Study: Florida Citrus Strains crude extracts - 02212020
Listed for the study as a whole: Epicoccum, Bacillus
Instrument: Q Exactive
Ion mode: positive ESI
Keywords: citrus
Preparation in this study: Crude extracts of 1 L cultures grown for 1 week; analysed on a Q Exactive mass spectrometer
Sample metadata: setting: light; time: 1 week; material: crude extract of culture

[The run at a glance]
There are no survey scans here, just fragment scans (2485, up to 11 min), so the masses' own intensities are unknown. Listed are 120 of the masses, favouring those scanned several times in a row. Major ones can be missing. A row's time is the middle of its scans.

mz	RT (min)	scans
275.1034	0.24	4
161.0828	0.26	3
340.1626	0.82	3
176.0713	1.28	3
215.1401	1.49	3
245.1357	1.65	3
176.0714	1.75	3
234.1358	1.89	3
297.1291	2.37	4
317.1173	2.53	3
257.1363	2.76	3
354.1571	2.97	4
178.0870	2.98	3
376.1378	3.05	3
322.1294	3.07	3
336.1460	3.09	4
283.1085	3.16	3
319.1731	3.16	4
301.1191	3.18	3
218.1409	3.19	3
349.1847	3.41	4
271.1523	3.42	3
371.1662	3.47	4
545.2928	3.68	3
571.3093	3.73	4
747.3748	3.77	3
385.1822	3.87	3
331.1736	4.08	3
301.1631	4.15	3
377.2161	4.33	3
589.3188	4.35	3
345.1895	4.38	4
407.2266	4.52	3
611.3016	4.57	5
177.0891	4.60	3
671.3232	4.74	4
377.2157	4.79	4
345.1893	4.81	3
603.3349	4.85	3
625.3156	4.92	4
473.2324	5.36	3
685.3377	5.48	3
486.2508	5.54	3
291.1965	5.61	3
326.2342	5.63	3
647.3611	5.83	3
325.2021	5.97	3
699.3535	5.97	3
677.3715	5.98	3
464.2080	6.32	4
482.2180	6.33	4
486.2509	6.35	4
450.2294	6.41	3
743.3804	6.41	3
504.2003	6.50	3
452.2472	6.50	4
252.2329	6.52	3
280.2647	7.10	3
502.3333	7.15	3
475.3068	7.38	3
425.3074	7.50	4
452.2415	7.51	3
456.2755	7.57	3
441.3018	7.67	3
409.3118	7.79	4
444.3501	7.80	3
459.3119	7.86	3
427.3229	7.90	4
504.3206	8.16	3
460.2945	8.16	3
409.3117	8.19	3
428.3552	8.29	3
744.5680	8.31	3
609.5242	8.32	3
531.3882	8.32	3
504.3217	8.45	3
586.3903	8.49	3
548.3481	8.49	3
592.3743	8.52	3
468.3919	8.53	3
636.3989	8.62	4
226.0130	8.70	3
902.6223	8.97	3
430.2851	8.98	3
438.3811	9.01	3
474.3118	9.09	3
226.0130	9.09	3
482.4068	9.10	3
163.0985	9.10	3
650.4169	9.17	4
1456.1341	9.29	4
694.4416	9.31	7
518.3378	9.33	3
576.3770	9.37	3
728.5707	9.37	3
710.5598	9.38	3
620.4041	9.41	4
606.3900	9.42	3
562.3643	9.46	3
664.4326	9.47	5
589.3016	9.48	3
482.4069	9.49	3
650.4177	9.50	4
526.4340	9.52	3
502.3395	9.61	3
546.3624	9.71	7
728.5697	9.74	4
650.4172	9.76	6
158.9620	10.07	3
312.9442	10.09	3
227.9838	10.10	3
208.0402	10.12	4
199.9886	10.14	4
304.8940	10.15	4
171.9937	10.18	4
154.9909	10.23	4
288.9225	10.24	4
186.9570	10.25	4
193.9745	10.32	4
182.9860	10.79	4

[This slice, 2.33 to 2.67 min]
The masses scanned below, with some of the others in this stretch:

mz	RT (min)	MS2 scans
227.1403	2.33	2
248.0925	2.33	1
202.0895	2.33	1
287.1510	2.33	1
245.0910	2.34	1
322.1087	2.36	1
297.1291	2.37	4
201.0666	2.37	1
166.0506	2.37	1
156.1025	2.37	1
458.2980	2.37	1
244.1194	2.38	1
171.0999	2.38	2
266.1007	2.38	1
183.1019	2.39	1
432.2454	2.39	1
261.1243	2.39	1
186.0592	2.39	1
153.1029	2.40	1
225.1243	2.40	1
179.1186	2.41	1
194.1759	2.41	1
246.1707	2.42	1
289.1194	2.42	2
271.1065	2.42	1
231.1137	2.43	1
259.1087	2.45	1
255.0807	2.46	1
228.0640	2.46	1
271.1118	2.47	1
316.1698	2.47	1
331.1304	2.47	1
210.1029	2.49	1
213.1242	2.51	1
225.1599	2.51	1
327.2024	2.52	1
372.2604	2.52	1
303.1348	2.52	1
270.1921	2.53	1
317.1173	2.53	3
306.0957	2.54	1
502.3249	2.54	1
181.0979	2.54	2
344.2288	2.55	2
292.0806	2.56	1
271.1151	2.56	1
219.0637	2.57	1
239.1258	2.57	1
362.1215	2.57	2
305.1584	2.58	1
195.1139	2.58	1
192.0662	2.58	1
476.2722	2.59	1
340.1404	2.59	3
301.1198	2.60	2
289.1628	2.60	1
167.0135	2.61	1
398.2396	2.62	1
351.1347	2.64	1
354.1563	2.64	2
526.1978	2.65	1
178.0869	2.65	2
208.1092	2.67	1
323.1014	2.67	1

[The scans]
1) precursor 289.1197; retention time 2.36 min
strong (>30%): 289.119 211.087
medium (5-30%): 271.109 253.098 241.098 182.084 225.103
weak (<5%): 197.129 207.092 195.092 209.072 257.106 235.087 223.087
C15H17N2O4+; most likely C15H16N2O4 as [M+H]+. No structure assigned.
Fragment ions: 182.084 C12H10N2+• | 195.092 C13H11N2+ (loss of C2H6O4) | 207.092 C14H11N2+ | 209.072 C13H9N2O+ | 211.087 C13H11N2O+ (loss of C2H6O3) | 225.103 C14H13N2O+ (loss of CH2O2 + H2O) | 235.087 C15H11N2O+ (loss of 3 H2O) | 241.098 C14H13N2O2+ (loss of CH4O2) | 253.098 C15H13N2O2+ (loss of 2 H2O) | 271.109 C15H15N2O3+ (loss of H2O) | 289.119 C15H17N2O4+ (precursor)
Structure candidates for C15H16N2O4 [M+H]+, most likely first: OCC(O)C(O)C(O)c1nccc2c1[nH]c1ccccc12 (in silico) 16% | none of these 84%

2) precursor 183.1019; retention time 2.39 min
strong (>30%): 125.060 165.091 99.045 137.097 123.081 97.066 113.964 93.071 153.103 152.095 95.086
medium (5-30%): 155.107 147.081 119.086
Ion formula C10H15O3+; adduct and structure open.
Fragment ions: 93.071 C7H9+ (loss of C3H6O3) | 95.086 C7H11+ (loss of C3H4O3) | 97.066 C6H9O+ (loss of C4H6O2) | 99.045 C5H7O2+ (loss of C5H8O) | 119.086 C9H11+ (loss of CH2O2 + H2O) | 123.081 C8H11O+ (loss of C2H4O2) | 125.060 C7H9O2+ (loss of C3H6O) | 137.097 C9H13O+ (loss of CH2O2) | 147.081 C10H11O+ (loss of 2 H2O) | 155.107 C9H15O2+ (loss of CO) | 165.091 C10H13O2+ (loss of H2O)

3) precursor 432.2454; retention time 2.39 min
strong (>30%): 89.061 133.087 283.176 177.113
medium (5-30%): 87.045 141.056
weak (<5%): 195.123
Best ion formula, uncertain: C17H38NO11+.
Fragment ions: 87.045 C4H7O2+ | 89.061 C4H9O2+ | 133.087 C6H13O3+ | 141.056 C7H9O3+ | 177.113 C8H17O4+ | 283.176 C12H27O7+ (loss of C5H11NO4)
Structure candidates for C17H34O11 [M+NH4]+, most likely first: OCCOCCOCCOCCOCCOCCOC1OCC(O)C(O)C1O (in silico) 9% | O=C(O)OCCOCCOCCOCCOCCOCCOCCOCCO 8% | OCCOCCOCCOCCOCCOCCOC1OC(CO)C(O)C1O (in silico) 4% | none of these 79%

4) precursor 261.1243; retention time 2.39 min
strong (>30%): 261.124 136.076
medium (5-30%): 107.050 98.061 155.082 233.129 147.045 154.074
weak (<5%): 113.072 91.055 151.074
Tentative: cyclo(tyrosyl-prolyl) (C14H16N2O3, [M+H]+), O=C1NC(Cc2ccc(O)cc2)C(=O)N2CCCC12, or a close isomer. Class: Organic acids and derivatives / Carboxylic acids and derivatives.
Fragment ions: 98.061 C5H8NO+ (loss of C9H9NO2) | 107.050 C7H7O+ (loss of C7H10N2O2) | 113.072 C5H9N2O+ (loss of C9H8O2) | 136.076 C8H10NO+ (loss of C6H7NO2) | 147.045 C9H7O2+ (loss of C5H10N2O) | 155.082 C7H11N2O2+ (loss of C7H6O) | 233.129 C13H17N2O2+ (loss of CO) | 261.124 C14H17N2O3+ (precursor)

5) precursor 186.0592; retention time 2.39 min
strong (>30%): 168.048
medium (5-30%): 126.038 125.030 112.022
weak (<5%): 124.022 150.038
C8H12NO2S+; most likely C8H11NO2S as [M+H]+. No structure assigned. Likely class: Azoles.
Fragment ions: 112.022 C5H6NS+ (loss of C3H6O2) | 124.022 C6H6NS+ (loss of C2H6O2) | 125.030 C6H7NS+• | 126.038 C6H8NS+ (loss of C2H4O2) | 150.038 C8H8NS+ (loss of 2 H2O) | 168.048 C8H10NOS+ (loss of H2O)

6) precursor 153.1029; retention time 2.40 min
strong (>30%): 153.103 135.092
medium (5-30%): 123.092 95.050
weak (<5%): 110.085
Ion formula C8H13N2O+; adduct and structure open.
Fragment ions: 95.050 C6H7O+ (loss of C2H6N2) | 123.092 C7H11N2+ (loss of CH2O) | 135.092 C8H11N2+ (loss of H2O) | 153.103 C8H13N2O+ (precursor)

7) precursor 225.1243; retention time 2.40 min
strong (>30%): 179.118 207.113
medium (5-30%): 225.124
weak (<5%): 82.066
C11H17N2O3+; most likely C11H16N2O3 as [M+H]+. No structure assigned.
Fragment ions: 179.118 C10H15N2O+ (loss of CH2O2) | 207.113 C11H15N2O2+ (loss of H2O) | 225.124 C11H17N2O3+ (precursor)
Structure candidates for C11H16N2O3 [M+H]+, most likely first: O=C1C2CCCN2C(=O)C2(O)CCCCN12 (in silico) 6% | O=C1C2CCCCN2C(=O)C2(O)CCCN12 (in silico) 6% | none of these 88%

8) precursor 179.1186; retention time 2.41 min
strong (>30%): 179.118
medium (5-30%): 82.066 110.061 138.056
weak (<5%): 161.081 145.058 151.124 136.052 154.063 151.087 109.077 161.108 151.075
Ion formula C10H15N2O+; adduct and structure open.
Fragment ions: 82.066 C5H8N+ (loss of C5H7NO) | 109.077 C6H9N2+ (loss of C4H6O) | 110.061 C6H8NO+ (loss of C4H7N) | 151.087 C8H11N2O+ (loss of C2H4) | 151.124 C9H15N2+ (loss of CO) | 179.118 C10H15N2O+ (precursor)

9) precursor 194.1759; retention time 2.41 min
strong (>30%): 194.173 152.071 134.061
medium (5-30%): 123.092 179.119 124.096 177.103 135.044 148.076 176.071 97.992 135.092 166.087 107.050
No confident formula. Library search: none.

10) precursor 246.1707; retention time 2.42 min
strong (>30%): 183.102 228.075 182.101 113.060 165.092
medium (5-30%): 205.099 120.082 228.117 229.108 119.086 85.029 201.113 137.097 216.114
Best ion formula, uncertain: C12H24NO4+.
Fragment ions: 85.029 C4H5O2+ (loss of C8H19NO2) | 113.060 C6H9O2+ (loss of C6H15NO2) | 119.086 C9H11+ | 137.097 C9H13O+ | 165.092 C10H13O2+ | 183.102 C10H15O3+ | 201.113 C10H17O4+ (loss of C2H7N)

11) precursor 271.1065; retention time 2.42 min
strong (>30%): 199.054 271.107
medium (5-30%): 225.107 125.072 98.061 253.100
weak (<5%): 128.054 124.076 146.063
Best ion formula, uncertain: C13H16N2NaO3+. This scan alone may not settle the call. Much of the strong signal is not assigned to this ion.

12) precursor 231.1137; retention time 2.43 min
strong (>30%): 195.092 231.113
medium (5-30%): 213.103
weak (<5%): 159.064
C13H15N2O2+; most likely C13H14N2O2 as [M+H]+. No structure assigned.
Fragment ions: 195.092 C13H11N2+ (loss of 2 H2O) | 213.103 C13H13N2O+ (loss of H2O) | 231.113 C13H15N2O2+ (precursor)
Structure candidates for C13H14N2O2 [M+H]+, most likely first: 9-amino-1,2,3,4-tetrahydroacridine-1,3-diol, Nc1c2c(nc3ccccc13)CC(O)CC2O 15% | none of these 85%

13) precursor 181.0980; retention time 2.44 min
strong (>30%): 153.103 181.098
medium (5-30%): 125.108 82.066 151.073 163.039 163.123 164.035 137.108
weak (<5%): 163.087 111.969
Ion formula C9H13N2O2+; adduct and structure open.
Fragment ions: 82.066 C5H8N+ (loss of C4H5NO2) | 125.108 C7H13N2+ (loss of C2O2) | 137.108 C8H13N2+ (loss of CO2) | 153.103 C8H13N2O+ (loss of CO) | 181.098 C9H13N2O2+ (precursor)

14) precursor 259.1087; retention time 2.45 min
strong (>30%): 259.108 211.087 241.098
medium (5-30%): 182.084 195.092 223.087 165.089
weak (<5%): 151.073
C14H15N2O3+; most likely C14H14N2O3 as [M+H]+. No structure assigned. Likely class: Harmala alkaloids.
Fragment ions: 182.084 C12H10N2+• | 211.087 C13H11N2O+ (loss of CH4O2) | 223.087 C14H11N2O+ (loss of 2 H2O) | 241.098 C14H13N2O2+ (loss of H2O) | 259.108 C14H15N2O3+ (precursor)

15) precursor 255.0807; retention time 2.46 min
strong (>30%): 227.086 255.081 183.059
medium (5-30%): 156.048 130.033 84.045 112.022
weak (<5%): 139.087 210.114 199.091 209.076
Ion formula C11H15N2O3S+; adduct and structure open. Likely class: Carboxylic acids and derivatives.
Fragment ions: 84.045 C4H6NO+ (loss of C7H9NO2S) | 112.022 C5H6NS+ (loss of C6H9NO3) | 130.033 C5H8NOS+ (loss of C6H7NO2) | 156.048 C7H10NOS+ (loss of C4H5NO2) | 183.059 C8H11N2OS+ (loss of C3H4O2) | 227.086 C10H15N2O2S+ (loss of CO) | 255.081 C11H15N2O3S+ (precursor)

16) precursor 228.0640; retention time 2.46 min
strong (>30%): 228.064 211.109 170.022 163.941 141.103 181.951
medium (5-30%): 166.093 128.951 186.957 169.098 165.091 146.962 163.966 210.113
Best ion formula, uncertain: C11H11NNaO3+. This ion alone may not settle the call. Much of the strong signal is not assigned to this ion.

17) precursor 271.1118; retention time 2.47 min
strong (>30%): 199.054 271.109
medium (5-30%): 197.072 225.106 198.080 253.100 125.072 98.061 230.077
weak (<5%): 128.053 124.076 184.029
Precursor loses CH2O2 to 225.106. Ranked ion formulas (unconfirmed): C12H19N2O3S+ 0.78. Top candidate: [M+H]+ of C12H18N2O3S. Under C12H19N2O3S+: fragments: 225.106 C11H17N2OS+, 199.054 C8H11N2O2S+, 128.053 C6H10NS+, 125.072 C6H9N2O+, 98.061 C5H8NO+. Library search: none.

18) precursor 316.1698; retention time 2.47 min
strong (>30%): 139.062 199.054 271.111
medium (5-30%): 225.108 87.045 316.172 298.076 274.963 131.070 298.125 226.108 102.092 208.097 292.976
Small ions: 102.092 C5H12NO+, 87.045 C4H7O2+. No confident formula. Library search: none.

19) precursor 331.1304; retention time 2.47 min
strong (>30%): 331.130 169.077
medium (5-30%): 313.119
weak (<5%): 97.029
Level 4: C17H18N2O5 | [M+H]+.
Fragment ions: 97.029 C5H5O2+ | 169.077 C11H9N2+ (loss of C6H10O5) | 313.119 C17H17N2O4+ (loss of H2O) | 331.130 C17H19N2O5+ (precursor)

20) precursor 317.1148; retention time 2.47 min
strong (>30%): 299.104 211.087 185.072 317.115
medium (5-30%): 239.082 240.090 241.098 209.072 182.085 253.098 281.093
C16H17N2O5+; most likely C16H16N2O5 as [M+H]+. No structure assigned. Likely class: Harmala alkaloids.
Fragment ions: 185.072 C11H9N2O+ (loss of C5H8O4) | 209.072 C13H9N2O+ (loss of C3H8O4) | 211.087 C13H11N2O+ (loss of C3H6O4) | 239.082 C14H11N2O2+ (loss of C2H6O3) | 240.090 C14H12N2O2+• | 241.098 C14H13N2O2+ (loss of C2H4O3) | 253.098 C15H13N2O2+ (loss of CH2O2 + H2O) | 281.093 C16H13N2O3+ (loss of 2 H2O) | 299.104 C16H15N2O4+ (loss of H2O) | 317.115 C16H17N2O5+ (precursor)

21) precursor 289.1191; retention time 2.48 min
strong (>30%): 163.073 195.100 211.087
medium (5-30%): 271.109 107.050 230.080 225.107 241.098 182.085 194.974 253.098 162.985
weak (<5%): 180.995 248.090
Precursor loses H2O to 271.109. Small ions: 107.050 C7H7O+. No confident formula. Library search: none.

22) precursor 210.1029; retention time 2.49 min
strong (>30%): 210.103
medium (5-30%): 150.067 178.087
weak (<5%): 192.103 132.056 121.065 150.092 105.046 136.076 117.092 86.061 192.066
Precursor loses C6H6 to 132.056. Small ions: 132.056 C7H6N3+, 117.092 C6H13O2+, 105.046 C6H5N2+, 86.061 C4H8NO+. No confident formula. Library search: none.

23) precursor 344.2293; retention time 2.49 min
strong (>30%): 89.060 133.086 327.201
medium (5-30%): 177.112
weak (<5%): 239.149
C14H30O8, seen as [M+NH4]+; assigned to heptaethylene glycol, OCCOCCOCCOCCOCCOCCOCCO. Likely class: Organooxygen compounds.
Fragment ions: 89.060 C4H9O2+ (*CCOCCO) | 133.086 C6H13O3+ (*CCOCCOCCO) | 177.112 C8H17O4+ (*CCOCCOCCOCCO)
Structure candidates for C14H30O8 [M+NH4]+, most likely first: heptaethylene glycol, OCCOCCOCCOCCOCCOCCOCCO 96% | none of these 4%

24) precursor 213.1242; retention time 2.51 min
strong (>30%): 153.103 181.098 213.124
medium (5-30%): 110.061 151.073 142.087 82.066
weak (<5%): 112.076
Ion formula C10H17N2O3+; adduct and structure open. Likely class: Carboxylic acids and derivatives.
Fragment ions: 82.066 C5H8N+ (loss of C5H9NO3) | 110.061 C6H8NO+ (loss of C4H9NO2) | 142.087 C7H12NO2+ (loss of C3H5NO) | 153.103 C8H13N2O+ (loss of C2H4O2) | 181.098 C9H13N2O2+ (loss of CH4O) | 213.124 C10H17N2O3+ (precursor)

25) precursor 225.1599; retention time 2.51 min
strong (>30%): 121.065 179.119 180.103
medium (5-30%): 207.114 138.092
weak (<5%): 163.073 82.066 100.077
Ion formula C12H21N2O2+; adduct and structure open.
Fragment ions: 121.065 C8H9O+ (loss of C4H12N2O) | 138.092 C8H12NO+ (loss of C4H9NO) | 179.119 C10H15N2O+ (loss of C2H6O) | 180.103 C10H14NO2+ (loss of C2H7N)
Structure candidates for C12H17NO2 [M+NH4]+, most likely first: C4 0 N-Acyl Tyramine, CCCC(=O)NCCc1ccc(O)cc1 25% | none of these 75%

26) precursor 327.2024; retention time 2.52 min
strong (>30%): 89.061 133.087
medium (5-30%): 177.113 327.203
Comes out with scan 23, and the two masses fit one molecule, C14H30O8, as [M+NH4]+ there and [M+H]+ here. So this ion is probably C14H31O8+.
Fragment ions: 89.061 C4H9O2+ | 133.087 C6H13O3+ (loss of C8H18O5) | 177.113 C8H17O4+ (loss of C6H14O4) | 327.203 C14H31O8+ (precursor)

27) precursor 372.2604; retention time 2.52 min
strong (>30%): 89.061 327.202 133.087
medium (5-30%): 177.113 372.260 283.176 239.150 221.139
C16H38NO8+; most likely C16H34O8 as [M+NH4]+. No structure assigned. Likely class: Organooxygen compounds.
Fragment ions: 89.061 C4H9O2+ | 133.087 C6H13O3+ | 177.113 C8H17O4+ | 239.150 C10H23O6+ (loss of C6H15NO2) | 283.176 C12H27O7+ (loss of C4H11NO) | 327.202 C14H31O8+ (loss of C2H7N) | 372.260 C16H38NO8+ (precursor)
Structure candidates for C16H34O8 [M+NH4]+, most likely first: CCOCCOCCOCCOCCOCCOCCOCCO 20% | none of these 80%

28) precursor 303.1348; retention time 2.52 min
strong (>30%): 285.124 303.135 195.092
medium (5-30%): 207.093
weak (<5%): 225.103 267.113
[M+H]+ of C16H18N2O4; best candidate, uncertain: Aspergillspin B, OCC(O)C(O)CC(O)c1nccc2c1[nH]c1ccccc12.
Fragment ions: 195.092 C13H11N2+ (loss of C3H8O4) | 207.093 C14H11N2+ | 225.103 C14H13N2O+ (loss of C2H6O3) | 285.124 C16H17N2O3+ (loss of H2O) | 303.135 C16H19N2O4+ (precursor)
Structure candidates for C16H18N2O4 [M+H]+, most likely first: Aspergillspin B, OCC(O)C(O)CC(O)c1nccc2c1[nH]c1ccccc12 54% | none of these 46%

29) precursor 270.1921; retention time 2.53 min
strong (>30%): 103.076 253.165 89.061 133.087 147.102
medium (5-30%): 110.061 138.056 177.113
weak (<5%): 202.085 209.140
C11H24O6, seen as [M+NH4]+; assigned to 2,5,8,11,14-Pentaoxahexadecan-16-ol, COCCOCCOCCOCCOCCO. Likely class: Organooxygen compounds.
Fragment ions: 89.061 C4H9O2+ | 103.076 C5H11O2+ (*CCOCCOC) | 133.087 C6H13O3+ | 147.102 C7H15O3+ (*CCOCCOCCOC) | 177.113 C8H17O4+ | 253.165 C11H25O6+ (loss of NH3)
Structure candidates for C11H24O6 [M+NH4]+, most likely first: 2,5,8,11,14-Pentaoxahexadecan-16-ol, COCCOCCOCCOCCOCCO 95% | none of these 5%

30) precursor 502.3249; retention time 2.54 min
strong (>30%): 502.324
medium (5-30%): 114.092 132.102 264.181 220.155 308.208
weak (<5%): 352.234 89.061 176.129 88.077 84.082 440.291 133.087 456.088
Best ion formula, uncertain: C22H48NO11+.
Fragment ions: 84.082 C5H10N+ | 88.077 C4H10NO+ | 89.061 C4H9O2+ | 114.092 C6H12NO+ | 132.102 C6H14NO2+ | 133.087 C6H13O3+ | 176.129 C8H18NO3+ | 220.155 C10H22NO4+ | 264.181 C12H26NO5+ | 308.208 C14H30NO6+ (loss of C8H18O5) | 352.234 C16H34NO7+ (loss of C6H14O4) | 502.324 C22H48NO11+ (precursor)

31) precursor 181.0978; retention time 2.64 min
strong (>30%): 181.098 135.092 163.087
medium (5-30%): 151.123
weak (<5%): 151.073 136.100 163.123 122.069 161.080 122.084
Ion formula C9H13N2O2+; adduct and structure open.
Fragment ions: 135.092 C8H11N2+ (loss of CH2O2) | 136.100 C8H12N2+• | 163.087 C9H11N2O+ (loss of H2O) | 181.098 C9H13N2O2+ (precursor)

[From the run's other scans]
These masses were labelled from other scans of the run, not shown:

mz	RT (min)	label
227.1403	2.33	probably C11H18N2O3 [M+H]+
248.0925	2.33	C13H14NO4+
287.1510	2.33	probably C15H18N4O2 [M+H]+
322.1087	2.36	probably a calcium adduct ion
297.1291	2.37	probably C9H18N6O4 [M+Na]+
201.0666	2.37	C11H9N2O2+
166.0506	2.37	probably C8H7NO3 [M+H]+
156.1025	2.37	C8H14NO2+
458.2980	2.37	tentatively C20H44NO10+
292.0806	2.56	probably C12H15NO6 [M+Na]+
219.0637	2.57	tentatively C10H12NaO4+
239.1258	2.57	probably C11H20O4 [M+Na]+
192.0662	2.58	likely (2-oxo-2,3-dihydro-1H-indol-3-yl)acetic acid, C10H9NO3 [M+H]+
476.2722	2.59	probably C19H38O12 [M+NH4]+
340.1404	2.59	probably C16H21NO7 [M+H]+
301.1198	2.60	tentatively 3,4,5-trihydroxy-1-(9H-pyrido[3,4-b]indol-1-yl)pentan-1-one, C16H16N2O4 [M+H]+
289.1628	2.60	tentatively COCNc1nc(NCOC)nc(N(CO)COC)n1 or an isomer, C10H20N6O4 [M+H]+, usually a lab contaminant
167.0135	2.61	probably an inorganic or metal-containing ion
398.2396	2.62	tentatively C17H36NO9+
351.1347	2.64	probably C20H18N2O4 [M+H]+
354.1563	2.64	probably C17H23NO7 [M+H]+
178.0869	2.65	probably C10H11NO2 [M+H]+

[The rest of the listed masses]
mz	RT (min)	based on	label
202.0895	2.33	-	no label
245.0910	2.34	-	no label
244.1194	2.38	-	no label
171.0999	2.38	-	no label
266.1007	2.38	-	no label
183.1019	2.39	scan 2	C10H15O3+
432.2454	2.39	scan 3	tentatively C17H38NO11+
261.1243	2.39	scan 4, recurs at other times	tentatively cyclo(tyrosyl-prolyl) or an isomer, C14H16N2O3 [M+H]+ (perhaps background, or a peak's tail)
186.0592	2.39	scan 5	probably C8H11NO2S [M+H]+
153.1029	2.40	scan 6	C8H13N2O+
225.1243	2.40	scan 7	probably C11H16N2O3 [M+H]+
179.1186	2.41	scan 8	C10H15N2O+
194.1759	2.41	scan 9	no label
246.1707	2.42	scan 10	tentatively C12H24NO4+
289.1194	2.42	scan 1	probably C15H16N2O4 [M+H]+
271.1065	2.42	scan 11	tentatively C13H16N2NaO3+ (the spectrum may be mixed)
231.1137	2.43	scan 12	probably C13H14N2O2 [M+H]+
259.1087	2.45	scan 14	probably C14H14N2O3 [M+H]+
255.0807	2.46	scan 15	C11H15N2O3S+
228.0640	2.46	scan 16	tentatively C11H11NNaO3+ (the spectrum may be mixed)
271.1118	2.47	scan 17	no label
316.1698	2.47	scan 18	no label
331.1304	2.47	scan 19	probably C17H18N2O5 [M+H]+
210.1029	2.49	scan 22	no label
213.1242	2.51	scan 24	C10H17N2O3+
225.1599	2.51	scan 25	C12H21N2O2+
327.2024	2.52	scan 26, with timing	probably [M+H]+ of the molecule that gives 344.2288 (heptaethylene glycol), usually a lab contaminant
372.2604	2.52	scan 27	probably C16H34O8 [M+NH4]+, in a PEG-type series, so probably a contaminant
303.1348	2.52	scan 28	tentatively Aspergillspin B, C16H18N2O4 [M+H]+
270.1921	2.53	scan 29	2,5,8,11,14-Pentaoxahexadecan-16-ol, C11H24O6 [M+NH4]+, usually a lab contaminant
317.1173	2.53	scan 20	probably C16H16N2O5 [M+H]+
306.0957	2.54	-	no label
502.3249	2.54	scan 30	tentatively C22H48NO11+
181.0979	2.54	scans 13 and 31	C9H13N2O2+
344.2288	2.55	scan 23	heptaethylene glycol, C14H30O8 [M+NH4]+, usually a lab contaminant
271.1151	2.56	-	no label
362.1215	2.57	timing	probably [M+Na]+ of the molecule that gives 340.1404 (C16H21NO7)
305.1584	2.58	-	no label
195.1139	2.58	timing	probably [M+NH4]+ of the molecule that gives 178.0869 (C10H11NO2)
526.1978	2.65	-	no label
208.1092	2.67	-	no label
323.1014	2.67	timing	probably [M+Na]+ of the molecule that gives 301.1198 (C16H16N2O4)

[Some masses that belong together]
- At 2.55 min, 2 masses probably come from one molecule, heptaethylene glycol (C14H30O8), usually a lab contaminant: 344.2288 [M+NH4]+ and 327.2024 [M+H]+.
- At 2.59 min, 2 masses probably come from one molecule, C16H21NO7: 340.1404 [M+H]+ and 362.1215 [M+Na]+.
- At 2.60 min, 2 masses probably come from one molecule, tentatively 3,4,5-trihydroxy-1-(9H-pyrido[3,4-b]indol-1-yl)pentan-1-one (C16H16N2O4): 301.1198 [M+H]+ and 323.1014 [M+Na]+.
- At 2.65 min, 2 masses probably come from one molecule, C10H11NO2: 178.0869 [M+H]+ and 195.1139 [M+NH4]+.